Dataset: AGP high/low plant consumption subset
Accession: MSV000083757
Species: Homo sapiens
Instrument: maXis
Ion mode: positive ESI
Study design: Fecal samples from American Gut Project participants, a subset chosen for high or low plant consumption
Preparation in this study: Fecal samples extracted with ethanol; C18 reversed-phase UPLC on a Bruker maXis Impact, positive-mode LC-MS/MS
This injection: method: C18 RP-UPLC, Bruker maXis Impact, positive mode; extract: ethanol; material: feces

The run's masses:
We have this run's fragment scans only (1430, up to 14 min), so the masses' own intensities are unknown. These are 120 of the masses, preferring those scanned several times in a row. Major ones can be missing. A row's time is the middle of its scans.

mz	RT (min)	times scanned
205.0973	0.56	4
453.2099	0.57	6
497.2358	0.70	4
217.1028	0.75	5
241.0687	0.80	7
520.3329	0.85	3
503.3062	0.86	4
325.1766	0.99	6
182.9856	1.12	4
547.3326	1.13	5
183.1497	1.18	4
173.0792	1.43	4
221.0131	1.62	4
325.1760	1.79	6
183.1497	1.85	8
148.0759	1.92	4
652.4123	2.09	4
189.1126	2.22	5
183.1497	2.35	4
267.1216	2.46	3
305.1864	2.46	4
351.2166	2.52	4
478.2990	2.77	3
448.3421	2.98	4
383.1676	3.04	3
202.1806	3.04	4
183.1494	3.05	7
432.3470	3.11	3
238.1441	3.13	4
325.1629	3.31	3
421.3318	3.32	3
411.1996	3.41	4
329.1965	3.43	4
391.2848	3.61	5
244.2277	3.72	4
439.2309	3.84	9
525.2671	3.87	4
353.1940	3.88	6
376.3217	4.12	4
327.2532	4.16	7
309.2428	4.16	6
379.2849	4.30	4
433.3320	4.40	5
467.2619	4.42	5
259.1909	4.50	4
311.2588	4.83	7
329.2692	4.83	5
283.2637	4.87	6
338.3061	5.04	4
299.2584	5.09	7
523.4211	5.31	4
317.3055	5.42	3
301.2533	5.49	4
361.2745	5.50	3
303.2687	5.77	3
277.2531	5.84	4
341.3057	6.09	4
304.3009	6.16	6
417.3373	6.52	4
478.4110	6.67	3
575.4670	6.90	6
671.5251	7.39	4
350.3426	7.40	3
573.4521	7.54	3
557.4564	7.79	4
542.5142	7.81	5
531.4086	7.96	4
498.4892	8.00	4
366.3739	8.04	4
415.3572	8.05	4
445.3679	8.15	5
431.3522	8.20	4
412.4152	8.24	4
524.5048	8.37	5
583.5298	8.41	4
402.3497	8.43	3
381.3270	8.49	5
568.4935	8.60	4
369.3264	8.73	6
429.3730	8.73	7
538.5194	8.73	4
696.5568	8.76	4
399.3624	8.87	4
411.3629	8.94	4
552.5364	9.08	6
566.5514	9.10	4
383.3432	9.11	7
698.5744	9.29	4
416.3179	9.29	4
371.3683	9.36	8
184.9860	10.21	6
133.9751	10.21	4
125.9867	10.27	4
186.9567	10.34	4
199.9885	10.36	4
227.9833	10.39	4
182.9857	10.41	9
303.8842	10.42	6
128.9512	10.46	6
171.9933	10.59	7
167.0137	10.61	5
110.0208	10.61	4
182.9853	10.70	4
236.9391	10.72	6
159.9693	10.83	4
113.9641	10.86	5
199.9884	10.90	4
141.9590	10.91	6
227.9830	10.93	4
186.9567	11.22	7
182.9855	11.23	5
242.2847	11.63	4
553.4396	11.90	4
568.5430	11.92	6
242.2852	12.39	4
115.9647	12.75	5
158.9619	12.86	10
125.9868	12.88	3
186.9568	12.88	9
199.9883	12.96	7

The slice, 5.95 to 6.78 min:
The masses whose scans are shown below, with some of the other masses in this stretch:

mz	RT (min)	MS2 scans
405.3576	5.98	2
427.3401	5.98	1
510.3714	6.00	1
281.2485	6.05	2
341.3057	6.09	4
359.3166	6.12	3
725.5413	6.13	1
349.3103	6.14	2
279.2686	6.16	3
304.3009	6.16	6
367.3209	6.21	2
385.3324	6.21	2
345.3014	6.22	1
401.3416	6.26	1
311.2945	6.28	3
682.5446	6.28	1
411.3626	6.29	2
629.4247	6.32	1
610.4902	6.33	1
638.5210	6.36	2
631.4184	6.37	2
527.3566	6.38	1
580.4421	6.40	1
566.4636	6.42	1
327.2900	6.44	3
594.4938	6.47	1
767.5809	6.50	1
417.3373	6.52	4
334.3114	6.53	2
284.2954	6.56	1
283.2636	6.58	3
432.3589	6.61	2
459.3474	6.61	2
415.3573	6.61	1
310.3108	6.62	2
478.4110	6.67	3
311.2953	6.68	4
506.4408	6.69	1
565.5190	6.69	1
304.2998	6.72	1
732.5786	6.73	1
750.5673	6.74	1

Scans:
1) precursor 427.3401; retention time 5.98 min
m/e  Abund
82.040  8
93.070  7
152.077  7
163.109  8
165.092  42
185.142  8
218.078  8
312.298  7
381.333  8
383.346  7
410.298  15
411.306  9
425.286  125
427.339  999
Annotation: Ion formula probably C23H48NaO5+. This ion alone may not settle the call.

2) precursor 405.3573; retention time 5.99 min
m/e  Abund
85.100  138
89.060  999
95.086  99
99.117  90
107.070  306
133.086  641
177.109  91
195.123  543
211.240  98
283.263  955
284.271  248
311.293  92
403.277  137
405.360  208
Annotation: Tentatively 2-[2-[2-(2-pentadecoxyethoxy)ethoxy]ethoxy]ethanol, CCCCCCCCCCCCCCCOCCOCCOCCOCCO or a related isomer (C23H48O5, [M+H]+). Confidence 0.62. Likely class: Organooxygen compounds. A better scan would help confirm this.
Assigned peaks: m/z 405.360 precursor | m/z 195.123 C8H19O5+ | m/z 107.070 C4H11O3+ | m/z 99.117 C7H15+ | m/z 95.086 C7H11+

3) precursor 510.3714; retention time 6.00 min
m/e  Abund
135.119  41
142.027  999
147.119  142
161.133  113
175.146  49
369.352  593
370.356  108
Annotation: [M+H]+ of C29H52NO4P; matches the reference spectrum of CC(C)CCCC(C)C1CCC2C3CC=C4CC(OP(=O)(O)OCCN)CCC4(C)C3CCC12C.
Assigned peaks: m/z 369.352 C27H45+ | m/z 161.133 C12H17+ | m/z 142.027 C2H9NO4P+

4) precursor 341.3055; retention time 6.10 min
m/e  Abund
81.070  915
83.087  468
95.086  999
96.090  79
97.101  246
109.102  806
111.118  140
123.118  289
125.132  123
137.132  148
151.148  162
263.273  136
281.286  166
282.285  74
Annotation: Composition C21H41O3+; not identified further. Confidence 0.99.
Assigned peaks: m/z 281.286 C19H37O+ | m/z 263.273 C19H35+ | m/z 151.148 C11H19+ | m/z 123.118 C9H15+ | m/z 111.118 C8H15+ | m/z 109.102 C8H13+ | m/z 97.101 C7H13+ | m/z 95.086 C7H11+ | m/z 83.087 C6H11+ | m/z 81.070 C6H9+

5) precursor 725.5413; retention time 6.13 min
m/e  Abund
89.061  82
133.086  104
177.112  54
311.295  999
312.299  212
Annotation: Tentatively CCCCCCCCCCCCCCCCCC(=O)OCCOCCOCCOCCOCCOCCOCCOCCOCCOCCO or a related isomer (C38H76O12, [M+H]+). Confidence 0.58.
Assigned peaks: m/z 311.295 C20H39O2+ | m/z 177.112 C8H17O4+ | m/z 133.086 C6H13O3+ | m/z 89.061 C4H9O2+

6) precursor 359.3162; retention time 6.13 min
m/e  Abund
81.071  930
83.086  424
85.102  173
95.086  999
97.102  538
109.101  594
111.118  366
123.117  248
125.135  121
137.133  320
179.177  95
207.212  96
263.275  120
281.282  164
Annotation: Ion C21H43O4+, likely [M+H]+ of C21H42O4; structure open. Confidence 0.97.
Chance of each structure for C21H42O4 [M+H]+: 15% CCCCCCCCCCCCCCCC(O)CC(O)COC(C)=O (in silico) | 85% not listed
Assigned peaks: m/z 263.275 C19H35+ | m/z 137.133 C10H17+ | m/z 123.117 C9H15+ | m/z 111.118 C8H15+ | m/z 109.101 C8H13+ | m/z 97.102 C7H13+ | m/z 95.086 C7H11+ | m/z 85.102 C6H13+ | m/z 83.086 C6H11+ | m/z 81.071 C6H9+

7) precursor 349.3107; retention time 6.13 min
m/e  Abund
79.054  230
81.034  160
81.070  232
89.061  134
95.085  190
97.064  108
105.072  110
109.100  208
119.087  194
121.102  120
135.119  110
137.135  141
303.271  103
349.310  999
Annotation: Composition C23H41O2+; not identified further.

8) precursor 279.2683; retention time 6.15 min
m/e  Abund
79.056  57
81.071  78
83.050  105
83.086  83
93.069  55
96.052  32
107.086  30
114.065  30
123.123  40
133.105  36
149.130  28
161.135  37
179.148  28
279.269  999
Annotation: Composition C19H35O+; not identified further.

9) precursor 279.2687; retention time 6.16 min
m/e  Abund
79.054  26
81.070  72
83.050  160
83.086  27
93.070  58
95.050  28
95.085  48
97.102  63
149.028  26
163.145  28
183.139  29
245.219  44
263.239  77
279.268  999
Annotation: Composition C19H35O+; not identified further. Confidence 0.99.
Assigned peaks: m/z 279.268 precursor | m/z 263.239 C18H31O+ | m/z 97.102 C7H13+ | m/z 95.085 C7H11+ | m/z 95.050 C6H7O+ | m/z 93.070 C7H9+ | m/z 83.086 C6H11+ | m/z 83.050 C5H7O+ | m/z 81.070 C6H9+ | m/z 79.054 C6H7+

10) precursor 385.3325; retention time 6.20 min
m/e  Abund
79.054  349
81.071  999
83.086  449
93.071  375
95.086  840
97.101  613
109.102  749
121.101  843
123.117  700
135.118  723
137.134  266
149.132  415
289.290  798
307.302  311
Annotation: Ion C23H45O4+, likely [M+H]+ of C23H44O4; structure open. Confidence 0.92. Likely class: Fatty Acyls.
Assigned peaks: m/z 289.290 C21H37+ | m/z 149.132 C11H17+ | m/z 137.134 C10H17+ | m/z 135.118 C10H15+ | m/z 123.117 C9H15+ | m/z 121.101 C9H13+ | m/z 109.102 C8H13+ | m/z 97.101 C7H13+ | m/z 95.086 C7H11+ | m/z 93.071 C7H9+ | m/z 83.086 C6H11+ | m/z 81.071 C6H9+ | m/z 79.054 C6H7+

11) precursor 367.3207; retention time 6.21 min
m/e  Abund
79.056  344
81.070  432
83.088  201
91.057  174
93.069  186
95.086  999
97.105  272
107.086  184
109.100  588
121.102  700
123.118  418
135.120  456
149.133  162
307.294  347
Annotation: Comes out with scan 10, and the two masses fit one molecule, C23H44O4, as [M+H]+ there and [M+H-H2O]+ here. So this ion is probably C23H43O3+.
Assigned peaks: m/z 149.133 C11H17+ | m/z 123.118 C9H15+ | m/z 121.102 C9H13+ | m/z 107.086 C8H11+ | m/z 95.086 C7H11+ | m/z 81.070 C6H9+

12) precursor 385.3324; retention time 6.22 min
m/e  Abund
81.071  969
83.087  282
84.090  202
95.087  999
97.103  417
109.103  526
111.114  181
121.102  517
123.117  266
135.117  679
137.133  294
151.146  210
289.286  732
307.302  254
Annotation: Ion formula probably C23H45O4+. This ion alone may not settle the call.

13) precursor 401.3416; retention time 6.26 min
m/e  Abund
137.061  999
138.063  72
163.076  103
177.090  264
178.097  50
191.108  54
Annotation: Candidate ion formulas, none certain: C27H45O2+ 0.73. Assuming C27H45O2+: fragment formulas: 191.108 C12H15O2+, 163.076 C10H11O2+, 137.061 C8H9O2+. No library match.

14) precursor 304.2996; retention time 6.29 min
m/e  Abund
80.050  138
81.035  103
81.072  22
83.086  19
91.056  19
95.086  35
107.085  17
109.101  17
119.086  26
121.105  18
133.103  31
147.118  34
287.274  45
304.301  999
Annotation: Ion formula probably C21H38N+. Confidence 0.68.
Assigned peaks: m/z 304.301 precursor | m/z 287.274 C21H35+ | m/z 147.118 C11H15+ | m/z 119.086 C9H11+ | m/z 109.101 C8H13+ | m/z 107.085 C8H11+ | m/z 95.086 C7H11+ | m/z 83.086 C6H11+ | m/z 80.050 C5H6N+

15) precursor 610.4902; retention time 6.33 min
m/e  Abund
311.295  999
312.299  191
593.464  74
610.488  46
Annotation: Ion C32H68NO9+, likely [M+NH4]+ of C32H64O9; structure open. Confidence 0.96.
Assigned peaks: m/z 610.488 precursor | m/z 593.464 C32H65O9+ | m/z 311.295 C20H39O2+

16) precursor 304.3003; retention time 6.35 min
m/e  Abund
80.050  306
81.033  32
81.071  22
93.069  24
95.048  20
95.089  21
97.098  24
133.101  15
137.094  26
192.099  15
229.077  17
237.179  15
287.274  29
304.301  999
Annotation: Composition C21H38N+; not identified further. Confidence 1.00.
Assigned peaks: m/z 304.301 precursor | m/z 93.069 C7H9+ | m/z 81.071 C6H9+ | m/z 80.050 C5H6N+

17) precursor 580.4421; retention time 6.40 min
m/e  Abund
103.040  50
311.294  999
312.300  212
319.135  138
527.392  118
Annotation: Ion formula probably C30H62NO9+.

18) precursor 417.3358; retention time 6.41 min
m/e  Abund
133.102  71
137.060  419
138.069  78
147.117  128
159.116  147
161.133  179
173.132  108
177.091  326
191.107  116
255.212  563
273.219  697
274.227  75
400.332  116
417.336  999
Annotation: Composition C27H45O3+; not identified further. Confidence 1.00. Likely class: Prenol lipids.
Assigned peaks: m/z 417.336 precursor | m/z 255.212 C19H27+ | m/z 191.107 C12H15O2+ | m/z 177.091 C11H13O2+ | m/z 161.133 C12H17+ | m/z 147.117 C11H15+ | m/z 138.069 C8H10O2+• | m/z 137.060 C8H9O2+ | m/z 133.102 C10H13+

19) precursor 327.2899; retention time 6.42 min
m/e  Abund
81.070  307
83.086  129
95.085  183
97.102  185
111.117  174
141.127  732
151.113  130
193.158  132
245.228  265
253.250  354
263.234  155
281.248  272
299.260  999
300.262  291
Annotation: Ion C20H39O3+, likely [M+H]+ of C20H38O3; structure open. Confidence 0.96.
Chance of each structure for C20H38O3 [M+H]+: 25% ethyl 10-oxooctadecanoate, CCCCCCCCC(=O)CCCCCCCCC(=O)OCC | 75% not listed
Assigned peaks: m/z 299.260 C18H35O3+ | m/z 281.248 C18H33O2+ | m/z 245.228 C18H29+ | m/z 151.113 C10H15O+ | m/z 141.127 C9H17O+ | m/z 111.117 C8H15+ | m/z 97.102 C7H13+ | m/z 95.085 C7H11+ | m/z 83.086 C6H11+ | m/z 81.070 C6H9+

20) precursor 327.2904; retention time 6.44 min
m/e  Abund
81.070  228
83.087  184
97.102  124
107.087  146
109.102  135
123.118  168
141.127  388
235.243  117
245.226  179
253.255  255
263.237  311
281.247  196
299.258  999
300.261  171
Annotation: Ion C20H39O3+, likely [M+H]+ of C20H38O3; structure open. Confidence 0.98.
Chance of each structure for C20H38O3 [M+H]+: 25% ethyl 10-oxooctadecanoate, CCCCCCCCC(=O)CCCCCCCCC(=O)OCC | 75% not listed
Assigned peaks: m/z 299.258 C18H35O3+ | m/z 263.237 C18H31O+ | m/z 253.255 C17H33O+ | m/z 235.243 C17H31+ | m/z 141.127 C9H17O+ | m/z 123.118 C9H15+ | m/z 109.102 C8H13+ | m/z 107.087 C8H11+ | m/z 97.102 C7H13+ | m/z 81.070 C6H9+

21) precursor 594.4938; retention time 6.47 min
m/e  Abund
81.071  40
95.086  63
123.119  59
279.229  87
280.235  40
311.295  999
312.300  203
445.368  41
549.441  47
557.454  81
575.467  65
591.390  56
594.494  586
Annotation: Low-mass fragments fit 95.086 C7H11+. Candidate ion formulas, none certain: C32H68NO8+ 0.19. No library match.

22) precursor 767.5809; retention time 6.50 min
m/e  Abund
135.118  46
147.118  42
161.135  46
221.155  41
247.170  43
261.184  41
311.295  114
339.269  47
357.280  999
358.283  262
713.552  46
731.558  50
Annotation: Ion C48H79O7+, likely [M+H]+ of C48H78O7; structure open. Confidence 0.88.
Chance of each structure for C48H78O7 [M+H]+: 12% CC(CCC(=O)OC1CCC2(C)C(C1)CC(O)C1C2CCC2(C)C(C(C)CCC(=O)O)CCC12)C1CCC2C3C(O)CC4CC(O)CCC4(C)C3CCC12C | 8% CC(CCC(=O)OC1CCC2(C)C(CCC3C2CC(O)C2(C)C(C(C)CCC(=O)O)CCC32)C1)C1CCC2C3CCC4CC(O)CCC4(C)C3CC(O)C12C | 3% CC(CCC(=O)O)C1CCC2C3C(O)CC4CC(OC(=O)CCC(C)C5CCC6C7CCC8CC(O)CCC8(C)C7CC(O)C56C)CCC4(C)C3CCC12C | 3% CC(CCC(=O)OC1CCC2(C)C(C1)CC(O)C1C2CCC2(C)C(C(C)CCC(=O)O)CCC12)C1CCC2C3CC(O)C4CC(O)CCC4(C)C3CCC12C | 3% CC(CCC(=O)OC1CC2CC(O)CCC2(C)C2CCC3(C)C(C(C)CCC(=O)O)CCC3C12)C1CCC2C3C(O)CC4CC(O)CCC4(C)C3CCC12C | 71% not listed
Assigned peaks: m/z 713.552 C48H73O4+ | m/z 357.280 C24H37O2+ | m/z 339.269 C24H35O+ | m/z 311.295 C20H39O2+ | m/z 247.170 C16H23O2+ | m/z 221.155 C14H21O2+ | m/z 147.118 C11H15+ | m/z 135.118 C10H15+

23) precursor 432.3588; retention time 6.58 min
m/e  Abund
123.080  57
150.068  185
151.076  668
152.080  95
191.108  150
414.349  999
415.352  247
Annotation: Neutral losses: H2O to 414.349. Candidate ion formulas, none certain: C26H46N3O2+ 0.89. The first would be C26H45N3O2 as [M+H]+. Assuming C26H46N3O2+: assigned product ions: 414.349 C26H44N3O+, 191.108 C12H15O2+, 151.076 C9H11O2+, 150.068 C7H8N3O+, 123.080 C8H11O+. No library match.

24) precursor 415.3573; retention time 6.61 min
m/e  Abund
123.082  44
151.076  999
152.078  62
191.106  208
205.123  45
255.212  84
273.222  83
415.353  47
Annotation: Ion formula probably C28H47O2+. This spectrum alone may not be enough to confirm it. Confidence 0.60.
Assigned peaks: m/z 273.222 C19H29O+ | m/z 255.212 C19H27+ | m/z 205.123 C13H17O2+ | m/z 151.076 C9H11O2+

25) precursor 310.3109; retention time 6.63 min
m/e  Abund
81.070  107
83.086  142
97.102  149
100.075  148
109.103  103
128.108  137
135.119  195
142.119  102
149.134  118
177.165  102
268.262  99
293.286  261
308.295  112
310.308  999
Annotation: Neutral losses: NH3 to 293.286. Low-mass fragments fit 128.108 C7H14NO+, 97.102 C7H13+, 83.086 C6H11+, 81.070 C6H9+. No formula scored well. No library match.

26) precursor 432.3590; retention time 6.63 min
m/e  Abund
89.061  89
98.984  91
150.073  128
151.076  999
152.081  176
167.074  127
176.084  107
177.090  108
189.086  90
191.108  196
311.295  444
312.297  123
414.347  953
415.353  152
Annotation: Low-mass fragments fit 151.076 C9H11O2+, 89.061 C4H9O2+. No formula scored well. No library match.

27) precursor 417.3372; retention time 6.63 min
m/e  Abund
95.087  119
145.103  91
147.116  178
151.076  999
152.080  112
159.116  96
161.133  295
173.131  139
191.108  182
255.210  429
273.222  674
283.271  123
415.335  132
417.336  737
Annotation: Ion formula probably C27H45O3+. This spectrum alone may not be enough to confirm it. Confidence 0.70.
Assigned peaks: m/z 417.336 precursor | m/z 273.222 C19H29O+ | m/z 191.108 C12H15O2+ | m/z 161.133 C12H17+ | m/z 151.076 C9H11O2+ | m/z 145.103 C11H13+

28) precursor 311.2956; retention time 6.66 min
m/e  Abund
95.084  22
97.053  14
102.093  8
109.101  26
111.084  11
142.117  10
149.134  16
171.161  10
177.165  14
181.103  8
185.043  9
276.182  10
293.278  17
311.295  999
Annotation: Ion formula probably C20H39O2+. A better scan would help confirm this.

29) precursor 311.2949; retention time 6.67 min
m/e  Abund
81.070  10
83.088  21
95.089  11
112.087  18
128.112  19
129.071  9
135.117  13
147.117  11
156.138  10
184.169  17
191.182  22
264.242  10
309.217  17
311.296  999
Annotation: Ion formula probably C20H39O2+. May be an in-source fragment.

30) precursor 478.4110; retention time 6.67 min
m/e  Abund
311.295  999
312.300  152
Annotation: Composition C26H56NO6+; not identified further. Much of the strong signal is not assigned to this ion.

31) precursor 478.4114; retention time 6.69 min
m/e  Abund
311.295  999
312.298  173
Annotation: Composition C26H56NO6+; not identified further. Much of the strong signal is not assigned to this ion.

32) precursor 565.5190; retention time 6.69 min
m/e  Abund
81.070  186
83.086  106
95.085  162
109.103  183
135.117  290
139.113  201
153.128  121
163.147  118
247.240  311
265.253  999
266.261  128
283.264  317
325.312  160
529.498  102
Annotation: Composition C36H69O4+; not identified further. Confidence 1.00.
Assigned peaks: m/z 325.312 C21H41O2+ | m/z 283.264 C18H35O2+ | m/z 265.253 C18H33O+ | m/z 153.128 C10H17O+ | m/z 139.113 C9H15O+ | m/z 135.117 C10H15+ | m/z 95.085 C7H11+ | m/z 83.086 C6H11+ | m/z 81.070 C6H9+

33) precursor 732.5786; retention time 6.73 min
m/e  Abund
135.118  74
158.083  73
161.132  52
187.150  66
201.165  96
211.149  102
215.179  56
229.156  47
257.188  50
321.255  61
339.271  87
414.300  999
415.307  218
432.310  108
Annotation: Ion formula probably C44H78NO7+. Confidence 0.88.
Assigned peaks: m/z 415.307 C23H43O6+ | m/z 339.271 C24H35O+ | m/z 211.149 C16H19+ | m/z 201.165 C15H21+ | m/z 187.150 C14H19+ | m/z 135.118 C10H15+

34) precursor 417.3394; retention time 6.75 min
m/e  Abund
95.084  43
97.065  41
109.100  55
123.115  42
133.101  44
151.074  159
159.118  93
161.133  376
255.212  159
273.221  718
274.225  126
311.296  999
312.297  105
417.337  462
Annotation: Low-mass fragments fit 161.133 C12H17+, 159.118 C12H15+. No formula scored well. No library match.

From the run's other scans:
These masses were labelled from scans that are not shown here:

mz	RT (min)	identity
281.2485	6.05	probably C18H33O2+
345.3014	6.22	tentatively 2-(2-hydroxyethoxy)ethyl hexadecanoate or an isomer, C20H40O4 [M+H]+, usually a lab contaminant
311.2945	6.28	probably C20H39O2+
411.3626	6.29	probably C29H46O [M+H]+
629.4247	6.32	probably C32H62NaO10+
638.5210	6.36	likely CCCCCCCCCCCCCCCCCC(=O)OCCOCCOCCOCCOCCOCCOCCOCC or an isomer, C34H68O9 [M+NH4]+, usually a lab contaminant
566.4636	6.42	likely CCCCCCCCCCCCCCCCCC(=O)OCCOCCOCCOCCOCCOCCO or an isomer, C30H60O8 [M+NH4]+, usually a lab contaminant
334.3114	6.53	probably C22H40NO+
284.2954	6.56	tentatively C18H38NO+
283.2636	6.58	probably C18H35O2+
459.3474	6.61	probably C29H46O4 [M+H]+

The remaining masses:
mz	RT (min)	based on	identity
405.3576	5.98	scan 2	tentatively 2-[2-[2-(2-pentadecoxyethoxy)ethoxy]ethoxy]ethanol or an isomer, C23H48O5 [M+H]+, usually a lab contaminant
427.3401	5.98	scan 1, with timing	probably [M+Na]+ of the molecule that gives 405.3576 (C23H48O5), usually a lab contaminant
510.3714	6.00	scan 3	putatively CC(C)CCCC(C)C1CCC2C3CC=C4CC(OP(=O)(O)OCCN)CCC4(C)C3CCC12C, C29H52NO4P [M+H]+
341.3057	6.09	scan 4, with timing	probably [M+H-H2O]+ of the molecule that gives 359.3166 (C21H42O4)
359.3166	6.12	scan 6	probably C21H42O4 [M+H]+
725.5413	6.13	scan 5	tentatively CCCCCCCCCCCCCCCCCC(=O)OCCOCCOCCOCCOCCOCCOCCOCCOCCOCCO or an isomer, C38H76O12 [M+H]+, usually a lab contaminant
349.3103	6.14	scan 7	probably C23H41O2+
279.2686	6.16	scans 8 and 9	probably C19H35O+
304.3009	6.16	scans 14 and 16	tentatively C21H38N+
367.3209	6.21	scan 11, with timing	probably [M+H-H2O]+ of the molecule that gives 385.3324 (C23H44O4)
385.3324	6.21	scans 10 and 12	probably C23H44O4 [M+H]+
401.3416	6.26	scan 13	unknown
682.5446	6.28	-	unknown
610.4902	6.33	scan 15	probably C32H64O9 [M+NH4]+
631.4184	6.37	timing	probably [M+K]+ of the molecule that gives 610.4902 (C32H64O9)
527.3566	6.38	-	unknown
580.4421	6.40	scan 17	tentatively C30H62NO9+
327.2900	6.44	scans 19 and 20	probably C20H38O3 [M+H]+
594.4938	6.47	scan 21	unknown
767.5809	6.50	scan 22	probably C48H78O7 [M+H]+
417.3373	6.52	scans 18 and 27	C27H45O3+
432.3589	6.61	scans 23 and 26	unknown
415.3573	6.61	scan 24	tentatively C28H47O2+
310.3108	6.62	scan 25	unknown
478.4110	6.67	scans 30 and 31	probably C26H56NO6+ (the spectrum may be mixed)
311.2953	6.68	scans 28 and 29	tentatively C20H39O2+
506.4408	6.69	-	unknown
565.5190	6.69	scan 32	C36H69O4+
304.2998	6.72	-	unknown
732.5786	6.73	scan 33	tentatively C44H78NO7+
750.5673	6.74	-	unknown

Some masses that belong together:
- At 5.98 min, 2 masses probably come from one molecule, tentatively 2-[2-[2-(2-pentadecoxyethoxy)ethoxy]ethoxy]ethanol or an isomer (C23H48O5), usually a lab contaminant: 405.3576 [M+H]+ and 427.3401 [M+Na]+.
- At 6.12 min, 2 masses probably come from one molecule, C21H42O4: 359.3166 [M+H]+ and 341.3057 [M+H-H2O]+.
- At 6.21 min, 2 masses probably come from one molecule, C23H44O4: 385.3324 [M+H]+ and 367.3209 [M+H-H2O]+.
- At 6.33 min, 2 masses probably come from one molecule, C32H64O9: 610.4902 [M+NH4]+ and 631.4184 [M+K]+.